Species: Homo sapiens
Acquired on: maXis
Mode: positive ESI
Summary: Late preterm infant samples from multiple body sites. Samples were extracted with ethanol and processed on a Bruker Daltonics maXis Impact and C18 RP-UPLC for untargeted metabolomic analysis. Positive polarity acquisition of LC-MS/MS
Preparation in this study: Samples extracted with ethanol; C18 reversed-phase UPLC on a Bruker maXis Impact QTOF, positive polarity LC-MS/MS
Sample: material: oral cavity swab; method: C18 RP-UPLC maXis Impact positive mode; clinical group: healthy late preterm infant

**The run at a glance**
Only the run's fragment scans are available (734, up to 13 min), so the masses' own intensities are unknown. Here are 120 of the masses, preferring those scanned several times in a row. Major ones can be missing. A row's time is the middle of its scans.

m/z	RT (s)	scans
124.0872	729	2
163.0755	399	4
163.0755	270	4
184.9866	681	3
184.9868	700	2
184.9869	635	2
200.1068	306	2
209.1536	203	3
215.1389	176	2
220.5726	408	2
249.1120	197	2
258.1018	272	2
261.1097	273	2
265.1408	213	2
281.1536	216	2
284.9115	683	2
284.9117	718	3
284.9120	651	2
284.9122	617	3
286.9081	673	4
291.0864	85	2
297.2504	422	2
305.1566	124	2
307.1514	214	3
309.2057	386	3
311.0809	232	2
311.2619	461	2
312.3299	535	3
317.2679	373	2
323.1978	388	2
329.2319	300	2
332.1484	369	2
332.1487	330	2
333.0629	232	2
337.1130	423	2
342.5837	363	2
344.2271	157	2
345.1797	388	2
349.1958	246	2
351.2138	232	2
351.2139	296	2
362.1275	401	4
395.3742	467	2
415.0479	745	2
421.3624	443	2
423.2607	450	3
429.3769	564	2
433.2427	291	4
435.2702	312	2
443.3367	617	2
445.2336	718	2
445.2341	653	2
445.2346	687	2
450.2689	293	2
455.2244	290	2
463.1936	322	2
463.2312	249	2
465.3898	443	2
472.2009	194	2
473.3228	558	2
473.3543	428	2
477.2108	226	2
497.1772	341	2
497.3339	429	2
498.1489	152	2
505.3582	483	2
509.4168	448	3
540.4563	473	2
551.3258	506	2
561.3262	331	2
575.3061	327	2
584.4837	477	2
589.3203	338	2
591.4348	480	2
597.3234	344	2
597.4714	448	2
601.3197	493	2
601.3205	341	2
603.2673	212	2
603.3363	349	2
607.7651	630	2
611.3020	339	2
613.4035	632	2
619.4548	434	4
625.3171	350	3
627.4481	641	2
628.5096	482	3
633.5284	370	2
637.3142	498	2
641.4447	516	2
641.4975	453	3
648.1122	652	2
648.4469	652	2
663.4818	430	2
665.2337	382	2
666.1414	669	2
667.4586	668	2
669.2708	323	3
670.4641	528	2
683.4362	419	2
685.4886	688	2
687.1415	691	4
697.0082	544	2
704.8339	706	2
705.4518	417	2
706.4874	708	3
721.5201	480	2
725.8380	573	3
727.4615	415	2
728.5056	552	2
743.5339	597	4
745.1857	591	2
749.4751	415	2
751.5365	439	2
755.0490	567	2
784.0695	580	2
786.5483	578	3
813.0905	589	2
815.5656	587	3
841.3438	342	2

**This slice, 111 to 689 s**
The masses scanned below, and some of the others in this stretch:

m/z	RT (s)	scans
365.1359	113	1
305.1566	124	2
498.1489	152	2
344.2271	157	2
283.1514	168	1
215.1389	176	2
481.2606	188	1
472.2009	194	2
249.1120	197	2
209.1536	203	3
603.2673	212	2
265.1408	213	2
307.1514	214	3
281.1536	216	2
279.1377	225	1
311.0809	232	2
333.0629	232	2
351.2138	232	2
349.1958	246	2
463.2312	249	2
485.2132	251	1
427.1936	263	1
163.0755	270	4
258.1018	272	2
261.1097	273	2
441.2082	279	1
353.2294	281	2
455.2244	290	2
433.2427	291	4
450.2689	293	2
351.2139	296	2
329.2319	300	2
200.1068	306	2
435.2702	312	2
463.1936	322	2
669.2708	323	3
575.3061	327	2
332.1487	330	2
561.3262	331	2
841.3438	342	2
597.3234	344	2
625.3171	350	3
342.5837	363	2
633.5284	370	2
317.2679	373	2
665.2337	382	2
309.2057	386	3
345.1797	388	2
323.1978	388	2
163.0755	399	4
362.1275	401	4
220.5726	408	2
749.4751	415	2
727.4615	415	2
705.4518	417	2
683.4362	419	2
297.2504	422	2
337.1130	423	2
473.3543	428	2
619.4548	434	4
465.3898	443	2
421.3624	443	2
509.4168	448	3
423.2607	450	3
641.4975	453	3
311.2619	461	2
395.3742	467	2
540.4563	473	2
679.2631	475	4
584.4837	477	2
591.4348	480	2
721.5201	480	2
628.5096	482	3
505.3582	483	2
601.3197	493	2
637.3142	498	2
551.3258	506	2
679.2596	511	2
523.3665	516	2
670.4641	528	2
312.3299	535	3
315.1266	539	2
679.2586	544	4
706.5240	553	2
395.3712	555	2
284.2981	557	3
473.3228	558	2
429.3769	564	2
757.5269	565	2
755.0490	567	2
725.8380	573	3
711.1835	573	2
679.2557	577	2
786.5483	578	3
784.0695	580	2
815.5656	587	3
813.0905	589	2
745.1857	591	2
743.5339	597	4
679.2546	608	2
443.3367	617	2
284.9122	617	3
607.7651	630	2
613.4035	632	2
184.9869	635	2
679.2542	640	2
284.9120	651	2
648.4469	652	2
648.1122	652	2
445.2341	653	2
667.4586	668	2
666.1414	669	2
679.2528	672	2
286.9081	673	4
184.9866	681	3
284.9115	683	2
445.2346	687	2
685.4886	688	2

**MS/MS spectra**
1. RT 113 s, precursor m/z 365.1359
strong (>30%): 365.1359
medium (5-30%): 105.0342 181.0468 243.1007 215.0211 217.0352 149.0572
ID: [M+Na]+ of C20H22O5; a weak lead is Di(propylene glycol) dibenzoate, CC(COCC(C)OC(=O)c1ccccc1)OC(=O)c1ccccc1 or something close to it.
Fragment ions: 365.1359 C20H22NaO5+ precursor; 181.0468 C7H10NaO4+; 149.0572 C7H10NaO2+; 105.0342 C7H5O+
Candidates for C20H22O5 [M+Na]+, with the chance of each: Di(propylene glycol) dibenzoate, CC(COCC(C)OC(=O)c1ccccc1)OC(=O)c1ccccc1 0.08; 3-(3-benzoyloxypropoxy)propyl benzoate, O=C(OCCCOCCCOC(=O)c1ccccc1)c1ccccc1 0.08; 2-(2-benzoyloxypropoxy)propyl benzoate, CC(COC(=O)c1ccccc1)OCC(C)OC(=O)c1ccccc1 0.06; [2-(benzoyloxymethyl)-2-(hydroxymethyl)butyl] benzoate, CCC(CO)(COC(=O)c1ccccc1)COC(=O)c1ccccc1 0.05; not listed 0.73

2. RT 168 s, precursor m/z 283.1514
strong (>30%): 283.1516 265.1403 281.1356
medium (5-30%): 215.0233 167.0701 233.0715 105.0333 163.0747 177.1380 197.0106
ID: Tentative composition C15H23O5+. A better scan would help confirm this.

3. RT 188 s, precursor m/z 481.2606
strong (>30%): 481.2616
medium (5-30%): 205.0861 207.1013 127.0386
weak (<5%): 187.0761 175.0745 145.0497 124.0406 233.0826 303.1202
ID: Tentatively decaethylene glycol, OCCOCCOCCOCCOCCOCCOCCOCCOCCOCCO (C20H42O11, [M+Na]+). This ion alone may not settle the call.
Fragment ions: 481.2616 C20H42NaO11+ precursor; 233.0826 C13H13O4+; 187.0761 C12H11O2+; 145.0497 C6H9O4+

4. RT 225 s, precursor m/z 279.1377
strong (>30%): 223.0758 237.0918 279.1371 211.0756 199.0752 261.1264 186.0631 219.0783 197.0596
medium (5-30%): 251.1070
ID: Likely formula C19H18O2 ([M+H]+, ion C19H19O2+). A better scan would help confirm this.
Fragment ions: 279.1371 C19H19O2+ precursor; 261.1264 C19H17O+; 251.1070 C17H15O2+; 237.0918 C16H13O2+; 223.0758 C15H11O2+; 219.0783 C16H11O+; 211.0756 C14H11O2+; 199.0752 C13H11O2+; 197.0596 C13H9O2+

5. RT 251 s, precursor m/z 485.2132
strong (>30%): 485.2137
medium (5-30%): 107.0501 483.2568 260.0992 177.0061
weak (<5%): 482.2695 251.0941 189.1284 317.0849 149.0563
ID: The ion is C25H34NaO8+. This ion alone may not settle the call.

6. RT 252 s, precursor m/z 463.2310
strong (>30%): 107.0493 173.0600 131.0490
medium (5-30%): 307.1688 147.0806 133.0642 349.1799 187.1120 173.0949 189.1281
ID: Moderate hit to 2-[1,7-bis(4-hydroxyphenyl)heptan-3-yloxy]-6-(hydroxymethyl)oxane-3,4,5-triol, C1(CO)OC(OC(CCCCc2ccc(O)cc2)CCc2ccc(O)cc2)C(O)C(O)C1O; C25H34O8 as [M+H]+. The formula is firmer than the structure. (Phenylpropanoids and polyketides > Diarylheptanoids).
Fragment ions: 349.1799 C23H25O3+; 189.1281 C13H17O+; 187.1120 C13H15O+; 173.0949 C12H13O+; 173.0600 C11H9O2+; 147.0806 C10H11O+; 133.0642 C9H9O+; 131.0490 C9H7O+; 107.0493 C7H7O+

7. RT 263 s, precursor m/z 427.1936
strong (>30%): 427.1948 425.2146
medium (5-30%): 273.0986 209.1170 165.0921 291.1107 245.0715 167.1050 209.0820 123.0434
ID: The ion is C19H32NaO9+. This ion alone may not settle the call.

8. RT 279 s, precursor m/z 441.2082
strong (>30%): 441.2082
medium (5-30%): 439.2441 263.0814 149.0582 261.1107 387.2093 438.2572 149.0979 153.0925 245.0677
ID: The ion is C20H34NaO9+. Likely class: Glycerolipids. This ion alone may not settle the call.
Fragment ions: 441.2082 C20H34NaO9+ precursor; 261.1107 C13H18NaO4+; 245.0677 C10H13O7+; 153.0925 C9H13O2+; 149.0979 C10H13O+

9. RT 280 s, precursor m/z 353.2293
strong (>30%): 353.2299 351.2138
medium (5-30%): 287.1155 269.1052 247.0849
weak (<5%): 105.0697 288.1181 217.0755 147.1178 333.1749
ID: Tentative composition C20H33O5+. A better scan would help confirm this.

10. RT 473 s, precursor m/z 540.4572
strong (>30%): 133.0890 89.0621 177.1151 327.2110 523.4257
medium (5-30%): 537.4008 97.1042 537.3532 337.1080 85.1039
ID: Tentative composition C32H62NO5+. A better scan would help confirm this.

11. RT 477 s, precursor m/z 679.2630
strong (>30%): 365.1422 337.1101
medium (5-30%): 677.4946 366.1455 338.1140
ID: Ranked ion formulas (unconfirmed): C33H43O15+ 0.18. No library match.

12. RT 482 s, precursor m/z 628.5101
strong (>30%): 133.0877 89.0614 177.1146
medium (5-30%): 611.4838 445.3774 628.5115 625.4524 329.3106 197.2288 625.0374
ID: Losses from the precursor: NH3 to 611.4838. Low-mass fragments fit 89.0614 C4H9O2+. Formula: undetermined. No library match.

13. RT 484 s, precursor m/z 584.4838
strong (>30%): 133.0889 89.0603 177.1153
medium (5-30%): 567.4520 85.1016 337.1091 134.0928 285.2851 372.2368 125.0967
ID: Low-mass fragments fit 89.0603 C4H9O2+, 85.1016 C6H13+. Formula: undetermined. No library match.

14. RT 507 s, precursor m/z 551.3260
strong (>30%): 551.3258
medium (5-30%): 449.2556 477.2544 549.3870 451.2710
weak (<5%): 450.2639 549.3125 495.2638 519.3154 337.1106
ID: Likely formula C33H43FN2O4 ([M+H]+, ion C33H44FN2O4+). A better scan would help confirm this.
Fragment ions: 551.3258 C33H44FN2O4+ precursor; 495.2638 C29H36FN2O4+; 477.2544 C29H34FN2O3+
Candidates for C33H43FN2O4 [M+H]+, with the chance of each: Cc1nc2c(cc(C3CCC(C)(C)CC3)n2C)c(-c2cc(F)c3c(c2C)CCCO3)c1C(OC(C)(C)C)C(=O)O 0.27; not listed 0.73

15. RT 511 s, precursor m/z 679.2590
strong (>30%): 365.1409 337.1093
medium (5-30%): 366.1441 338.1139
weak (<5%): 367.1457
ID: Ranked ion formulas (unconfirmed): C33H43O15+ 0.53; C31H44NaO15+ 0.09. Top candidate: [M+H]+ of C33H42O15. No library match.

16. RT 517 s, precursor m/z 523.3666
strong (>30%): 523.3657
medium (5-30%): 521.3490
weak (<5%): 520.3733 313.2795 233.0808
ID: Tentative composition C28H52NaO7+. A better scan would help confirm this.

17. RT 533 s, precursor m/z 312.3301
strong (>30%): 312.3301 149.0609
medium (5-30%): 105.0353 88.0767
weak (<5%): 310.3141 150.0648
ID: The ion is C20H42NO+. A better scan would help confirm this.

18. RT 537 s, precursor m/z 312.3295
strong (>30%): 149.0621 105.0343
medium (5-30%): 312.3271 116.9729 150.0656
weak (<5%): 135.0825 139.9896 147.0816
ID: The ion is C20H42NO+. A better scan would help confirm this. Some main peaks are unassigned, so the spectrum may be mixed.

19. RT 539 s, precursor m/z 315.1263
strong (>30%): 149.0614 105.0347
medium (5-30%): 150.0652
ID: Likely Diethylene glycol dibenzoate, O=C(OCCOCCOC(=O)c1ccccc1)c1ccccc1 or a close isomer (C18H18O5, [M+H]+).
Fragment ions: 149.0614 C9H9O2+; 105.0347 C7H5O+
Candidates for C18H18O5 [M+H]+, with the chance of each: Diethylene glycol dibenzoate, O=C(OCCOCCOC(=O)c1ccccc1)c1ccccc1 0.45; not listed 0.55

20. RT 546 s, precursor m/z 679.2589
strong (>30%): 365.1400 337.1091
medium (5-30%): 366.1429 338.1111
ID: Ranked ion formulas (unconfirmed): C33H43O15+ 0.50; C31H44NaO15+ 0.16. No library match.

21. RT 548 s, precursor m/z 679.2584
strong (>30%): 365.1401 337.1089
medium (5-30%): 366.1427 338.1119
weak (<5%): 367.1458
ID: Ranked ion formulas (unconfirmed): C33H43O15+ 0.36. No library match.

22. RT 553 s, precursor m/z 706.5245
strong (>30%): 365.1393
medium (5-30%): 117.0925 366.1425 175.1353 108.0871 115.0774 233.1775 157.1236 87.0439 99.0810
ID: Low-mass fragments fit 115.0774 C6H11O2+, 87.0439 C4H7O2+. Formula: undetermined. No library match.

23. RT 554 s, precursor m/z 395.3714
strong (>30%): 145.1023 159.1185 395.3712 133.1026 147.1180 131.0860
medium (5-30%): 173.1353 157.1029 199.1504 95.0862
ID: Tentative composition C29H47+. Likely class: Steroids and steroid derivatives. A better scan would help confirm this.
Fragment ions: 395.3712 C29H47+ precursor; 199.1504 C15H19+; 159.1185 C12H15+; 157.1029 C12H13+; 147.1180 C11H15+; 145.1023 C11H13+; 133.1026 C10H13+; 131.0860 C10H11+; 95.0862 C7H11+
Candidates, with the chance of each: Ikshusterol, CCC(CCC(C)C1CCC2C3C(O)C=C4CC(O)CCC4(C)C3CCC12C)C(C)C as [M+H-2H2O]+ 0.13; Stigmast-4-ene-3,6-diol, CCC(CCC(C)C1CCC2C3CC(O)C4=CC(O)CCC4(C)C3CCC12C)C(C)C as [M+H-2H2O]+ 0.03; CCC(CCC(C)C1CCC2C3C=CC4=CC=CCC4(C)C3CCC12C)C(C)C as [M+H]+ 0.03; not listed 0.81

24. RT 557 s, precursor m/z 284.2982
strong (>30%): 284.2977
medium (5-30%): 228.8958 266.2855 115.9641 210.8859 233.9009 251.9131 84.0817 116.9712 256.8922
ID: Likely formula C18H37NO ([M+H]+, ion C18H38NO+).

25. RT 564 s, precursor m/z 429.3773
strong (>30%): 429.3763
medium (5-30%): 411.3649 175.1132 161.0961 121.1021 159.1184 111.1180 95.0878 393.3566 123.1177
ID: The ion is C29H49O2+. Likely class: Steroids and steroid derivatives. A better scan would help confirm this.
Fragment ions: 429.3763 C29H49O2+ precursor; 411.3649 C29H47O+; 393.3566 C29H45+; 175.1132 C12H15O+; 161.0961 C11H13O+; 159.1184 C12H15+; 123.1177 C9H15+; 121.1021 C9H13+; 111.1180 C8H15+
Candidates for C29H48O2 [M+H]+, with the chance of each: CCC(CCC(C)C1CCC2C3C(=O)C=C4CC(O)CCC4(C)C3CCC12C)C(C)C 0.27; CCC(CCC(C)C1CCC2C3C(C=O)=C4CC(O)CCC4(C)C3CCC12C)C(C)C 0.15; Stigmastane-3,6-dione, CCC(CCC(C)C1CCC2C3CC(=O)C4CC(=O)CCC4(C)C3CCC12C)C(C)C 0.14; CCC(CCC(C)C1CCC2C3C(=O)C(=O)C4CCCCC4(C)C3CCC12C)C(C)C 0.04; not listed 0.40

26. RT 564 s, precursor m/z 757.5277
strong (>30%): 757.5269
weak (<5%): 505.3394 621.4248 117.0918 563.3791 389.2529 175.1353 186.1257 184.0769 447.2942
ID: Tentative composition C42H75N2NaO6P+. This ion alone may not settle the call.
Fragment ions: 757.5269 C42H75N2NaO6P+ precursor; 186.1257 C11H17NNa+; 184.0769 C12H10NO+; 117.0918 C6H13O2+

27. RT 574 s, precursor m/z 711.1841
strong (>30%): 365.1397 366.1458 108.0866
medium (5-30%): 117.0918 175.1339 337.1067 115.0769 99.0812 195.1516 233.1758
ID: Formula: undetermined. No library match.

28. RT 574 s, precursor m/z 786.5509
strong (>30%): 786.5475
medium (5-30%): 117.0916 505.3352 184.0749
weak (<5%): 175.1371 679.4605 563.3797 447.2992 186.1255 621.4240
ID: Tentatively the lipid PC O-36:6 (C44H78NO7P, [M+Na]+). This ion alone may not settle the call.
Fragment ions: 786.5475 C44H78NNaO7P+ precursor; 186.1255 C11H17NNa+; 117.0916 C6H13O2+

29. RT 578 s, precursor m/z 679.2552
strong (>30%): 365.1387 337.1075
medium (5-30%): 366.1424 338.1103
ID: Ranked ion formulas (unconfirmed): C28H43N2O17+ 0.09. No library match.

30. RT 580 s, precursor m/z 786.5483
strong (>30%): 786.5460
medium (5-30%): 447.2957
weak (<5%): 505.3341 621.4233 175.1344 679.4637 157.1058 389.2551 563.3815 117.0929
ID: Tentative composition C44H78NNaO7P+. This ion alone may not settle the call.
Fragment ions: 786.5460 C44H78NNaO7P+ precursor; 175.1344 C9H19O3+; 117.0929 C6H13O2+

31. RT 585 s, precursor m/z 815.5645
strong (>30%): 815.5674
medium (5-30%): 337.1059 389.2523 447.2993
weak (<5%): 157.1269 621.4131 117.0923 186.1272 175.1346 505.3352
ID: Tentative composition C46H81NaO8P+. This ion alone may not settle the call.
Fragment ions: 175.1346 C9H19O3+; 117.0923 C6H13O2+

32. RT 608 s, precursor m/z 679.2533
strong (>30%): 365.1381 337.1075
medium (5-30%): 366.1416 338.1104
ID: Ranked ion formulas (unconfirmed): C40H39O10+ 0.14. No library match.

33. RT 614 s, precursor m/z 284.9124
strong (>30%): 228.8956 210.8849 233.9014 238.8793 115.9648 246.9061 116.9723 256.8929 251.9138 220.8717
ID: Likely inorganic or metal-containing ion.

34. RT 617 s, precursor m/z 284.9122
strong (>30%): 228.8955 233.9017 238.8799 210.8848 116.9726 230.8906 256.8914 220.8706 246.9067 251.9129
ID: Likely inorganic or metal-containing ion.

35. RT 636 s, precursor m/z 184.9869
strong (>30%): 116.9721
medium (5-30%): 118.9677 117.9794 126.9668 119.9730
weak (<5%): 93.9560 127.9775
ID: Likely inorganic or metal-containing ion.

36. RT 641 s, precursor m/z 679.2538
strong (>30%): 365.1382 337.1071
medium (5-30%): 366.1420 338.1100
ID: Ranked ion formulas (unconfirmed): C40H39O10+ 0.16. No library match.

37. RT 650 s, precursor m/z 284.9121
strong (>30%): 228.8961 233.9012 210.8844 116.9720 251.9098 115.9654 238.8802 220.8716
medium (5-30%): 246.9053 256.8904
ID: Likely inorganic or metal-containing ion.

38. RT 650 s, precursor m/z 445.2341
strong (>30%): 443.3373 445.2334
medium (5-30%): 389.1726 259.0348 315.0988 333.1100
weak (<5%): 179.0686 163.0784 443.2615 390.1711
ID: Tentative composition C20H39NaO7P+. Some main peaks are unassigned, so the spectrum may be mixed.

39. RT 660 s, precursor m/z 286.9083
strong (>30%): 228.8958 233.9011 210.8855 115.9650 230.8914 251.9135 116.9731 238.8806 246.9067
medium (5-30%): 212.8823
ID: Likely inorganic or metal-containing ion.

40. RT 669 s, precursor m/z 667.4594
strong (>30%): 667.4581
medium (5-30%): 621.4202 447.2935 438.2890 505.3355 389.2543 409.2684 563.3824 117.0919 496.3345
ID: Losses from the precursor: C2H6O to 621.4202. Formula: undetermined. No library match.

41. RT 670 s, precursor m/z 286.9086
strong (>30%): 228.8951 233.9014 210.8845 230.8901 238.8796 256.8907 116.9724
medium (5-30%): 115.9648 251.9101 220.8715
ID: Likely inorganic or metal-containing ion.

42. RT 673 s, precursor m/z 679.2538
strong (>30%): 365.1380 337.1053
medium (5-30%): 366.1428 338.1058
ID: Ranked ion formulas (unconfirmed): C40H39O10+ 0.13. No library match.

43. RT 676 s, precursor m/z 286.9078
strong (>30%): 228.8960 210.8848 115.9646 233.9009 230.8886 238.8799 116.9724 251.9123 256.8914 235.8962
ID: Likely inorganic or metal-containing ion.

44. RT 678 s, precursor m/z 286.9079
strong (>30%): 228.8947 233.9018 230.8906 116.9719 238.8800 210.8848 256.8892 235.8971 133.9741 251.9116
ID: Likely inorganic or metal-containing ion.

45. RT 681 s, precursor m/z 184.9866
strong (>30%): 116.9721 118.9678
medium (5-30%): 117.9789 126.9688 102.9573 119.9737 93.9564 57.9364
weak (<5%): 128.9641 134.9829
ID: Likely inorganic or metal-containing ion.

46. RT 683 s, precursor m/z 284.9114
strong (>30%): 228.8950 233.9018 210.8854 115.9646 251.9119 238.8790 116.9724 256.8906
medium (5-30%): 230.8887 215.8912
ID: Likely inorganic or metal-containing ion.

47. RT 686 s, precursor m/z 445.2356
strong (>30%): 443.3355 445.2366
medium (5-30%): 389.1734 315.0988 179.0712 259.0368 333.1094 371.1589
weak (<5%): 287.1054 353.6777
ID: Tentative composition C20H39NaO7P+. A better scan would help confirm this.

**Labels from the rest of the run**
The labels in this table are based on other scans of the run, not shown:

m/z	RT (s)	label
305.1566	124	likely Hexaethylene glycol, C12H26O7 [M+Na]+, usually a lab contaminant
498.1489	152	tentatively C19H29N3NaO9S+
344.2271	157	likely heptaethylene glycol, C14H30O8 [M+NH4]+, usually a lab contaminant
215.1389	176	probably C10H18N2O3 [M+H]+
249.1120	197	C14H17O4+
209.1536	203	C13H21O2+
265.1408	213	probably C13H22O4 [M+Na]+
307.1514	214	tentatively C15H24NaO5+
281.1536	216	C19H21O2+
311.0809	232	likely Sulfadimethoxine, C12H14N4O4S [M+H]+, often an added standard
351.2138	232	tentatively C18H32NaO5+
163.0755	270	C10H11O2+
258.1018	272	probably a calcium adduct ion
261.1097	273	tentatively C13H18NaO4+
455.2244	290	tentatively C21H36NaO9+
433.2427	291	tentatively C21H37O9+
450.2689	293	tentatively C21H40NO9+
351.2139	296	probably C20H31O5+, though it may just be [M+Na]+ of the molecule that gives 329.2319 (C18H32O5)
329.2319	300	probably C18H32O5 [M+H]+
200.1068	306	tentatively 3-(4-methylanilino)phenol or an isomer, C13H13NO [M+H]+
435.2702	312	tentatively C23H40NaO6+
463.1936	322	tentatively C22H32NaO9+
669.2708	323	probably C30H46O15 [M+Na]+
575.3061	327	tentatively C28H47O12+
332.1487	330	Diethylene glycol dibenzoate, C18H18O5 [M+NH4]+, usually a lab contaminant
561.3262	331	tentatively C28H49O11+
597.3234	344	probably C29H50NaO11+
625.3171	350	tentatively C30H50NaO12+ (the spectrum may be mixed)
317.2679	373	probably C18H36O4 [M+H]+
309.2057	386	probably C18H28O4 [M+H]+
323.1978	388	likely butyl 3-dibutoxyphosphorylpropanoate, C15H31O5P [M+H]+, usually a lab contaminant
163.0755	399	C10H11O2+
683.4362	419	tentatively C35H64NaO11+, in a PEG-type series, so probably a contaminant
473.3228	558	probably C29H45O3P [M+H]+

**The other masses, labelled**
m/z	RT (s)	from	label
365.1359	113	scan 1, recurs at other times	tentatively Di(propylene glycol) dibenzoate or an isomer, C20H22O5 [M+Na]+, usually a lab contaminant (perhaps background, or a peak's tail)
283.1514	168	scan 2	tentatively C15H23O5+
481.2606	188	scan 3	tentatively decaethylene glycol, C20H42O11 [M+Na]+, usually a lab contaminant
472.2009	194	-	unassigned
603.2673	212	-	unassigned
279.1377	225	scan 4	probably C19H18O2 [M+H]+
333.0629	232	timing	probably [M+Na]+ of the molecule that gives 311.0809 (likely Sulfadimethoxine), often an added standard
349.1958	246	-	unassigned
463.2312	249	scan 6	tentatively 2-[1,7-bis(4-hydroxyphenyl)heptan-3-yloxy]-6-(hydroxymethyl)oxane-3,4,5-triol or an isomer, C25H34O8 [M+H]+
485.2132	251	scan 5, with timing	probably [M+Na]+ of the molecule that gives 463.2312 (C25H34O8)
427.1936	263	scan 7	probably C19H32NaO9+
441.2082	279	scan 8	probably C20H34NaO9+
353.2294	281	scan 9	tentatively C20H33O5+
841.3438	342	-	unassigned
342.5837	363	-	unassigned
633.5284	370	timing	probably [2M+H]+ of the molecule that gives 317.2679 (C18H36O4)
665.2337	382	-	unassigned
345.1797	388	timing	probably [M+Na]+ of the molecule that gives 323.1978 (likely butyl 3-dibutoxyphosphorylpropanoate), usually a lab contaminant
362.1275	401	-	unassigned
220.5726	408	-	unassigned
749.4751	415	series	probably an ethoxylated polymer, one of a series with steps of C2H4O
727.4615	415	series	probably an ethoxylated polymer, one of a series with steps of C2H4O
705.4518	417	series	probably an ethoxylated polymer, one of a series with steps of C2H4O
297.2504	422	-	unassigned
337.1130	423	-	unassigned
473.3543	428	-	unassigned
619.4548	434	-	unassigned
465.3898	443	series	probably an ethoxylated polymer, one of a series with steps of C2H4O
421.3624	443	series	probably an ethoxylated polymer, one of a series with steps of C2H4O
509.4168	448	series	probably an ethoxylated polymer, one of a series with steps of C2H4O
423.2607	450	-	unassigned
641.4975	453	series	probably an ethoxylated polymer, one of a series with steps of C2H4O
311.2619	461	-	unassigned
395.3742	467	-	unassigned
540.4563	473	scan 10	tentatively C32H62NO5+
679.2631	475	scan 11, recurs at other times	unassigned (perhaps background, or a peak's tail)
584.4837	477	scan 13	unassigned
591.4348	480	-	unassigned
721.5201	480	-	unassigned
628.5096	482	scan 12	unassigned
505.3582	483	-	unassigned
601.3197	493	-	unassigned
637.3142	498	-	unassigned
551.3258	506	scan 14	probably C33H43FN2O4 [M+H]+
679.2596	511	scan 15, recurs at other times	unassigned (perhaps background, or a peak's tail)
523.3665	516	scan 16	tentatively C28H52NaO7+
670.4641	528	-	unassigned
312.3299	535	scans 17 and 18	probably C20H42NO+
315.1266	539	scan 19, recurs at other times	likely Diethylene glycol dibenzoate or an isomer, C18H18O5 [M+H]+, usually a lab contaminant (perhaps background, or a peak's tail)
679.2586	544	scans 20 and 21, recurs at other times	unassigned (perhaps background, or a peak's tail)
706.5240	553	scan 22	unassigned
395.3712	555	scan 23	tentatively C29H47+
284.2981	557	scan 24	probably C18H37NO [M+H]+
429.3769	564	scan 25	probably C29H49O2+
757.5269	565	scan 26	tentatively C42H75N2NaO6P+
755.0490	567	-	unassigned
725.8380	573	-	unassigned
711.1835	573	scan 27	unassigned
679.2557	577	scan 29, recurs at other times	unassigned (perhaps background, or a peak's tail)
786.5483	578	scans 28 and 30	tentatively PC O-36:6, C44H78NO7P [M+Na]+
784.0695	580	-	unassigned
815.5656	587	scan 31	tentatively C46H81NaO8P+
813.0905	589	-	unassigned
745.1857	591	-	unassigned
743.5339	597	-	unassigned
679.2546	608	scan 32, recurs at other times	unassigned (perhaps background, or a peak's tail)
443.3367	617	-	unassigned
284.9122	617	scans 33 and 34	probably an inorganic or metal-containing ion
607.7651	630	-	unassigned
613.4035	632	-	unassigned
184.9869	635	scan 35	probably an inorganic or metal-containing ion
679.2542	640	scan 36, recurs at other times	unassigned (perhaps background, or a peak's tail)
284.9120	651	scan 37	probably an inorganic or metal-containing ion
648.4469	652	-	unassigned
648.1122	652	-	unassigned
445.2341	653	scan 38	tentatively C20H39NaO7P+ (the spectrum may be mixed)
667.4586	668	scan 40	unassigned
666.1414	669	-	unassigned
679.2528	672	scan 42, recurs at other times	unassigned (perhaps background, or a peak's tail)
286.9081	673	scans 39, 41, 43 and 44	probably an inorganic or metal-containing ion
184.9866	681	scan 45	probably an inorganic or metal-containing ion
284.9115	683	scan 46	probably an inorganic or metal-containing ion
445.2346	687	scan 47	tentatively C20H39NaO7P+
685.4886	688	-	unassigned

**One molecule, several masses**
- At 232 s, 2 masses probably come from one molecule, likely Sulfadimethoxine (C12H14N4O4S), often an added standard: 311.0809 [M+H]+ and 333.0629 [M+Na]+.
- At 249 s, 2 masses probably come from one molecule, tentatively 2-[1,7-bis(4-hydroxyphenyl)heptan-3-yloxy]-6-(hydroxymethyl)oxane-3,4,5-triol or an isomer (C25H34O8): 463.2312 [M+H]+ and 485.2132 [M+Na]+.
- At 373 s, 2 masses probably come from one molecule, C18H36O4: 317.2679 [M+H]+ and 633.5284 [2M+H]+.
- At 388 s, 2 masses probably come from one molecule, likely butyl 3-dibutoxyphosphorylpropanoate (C15H31O5P), usually a lab contaminant: 323.1978 [M+H]+ and 345.1797 [M+Na]+.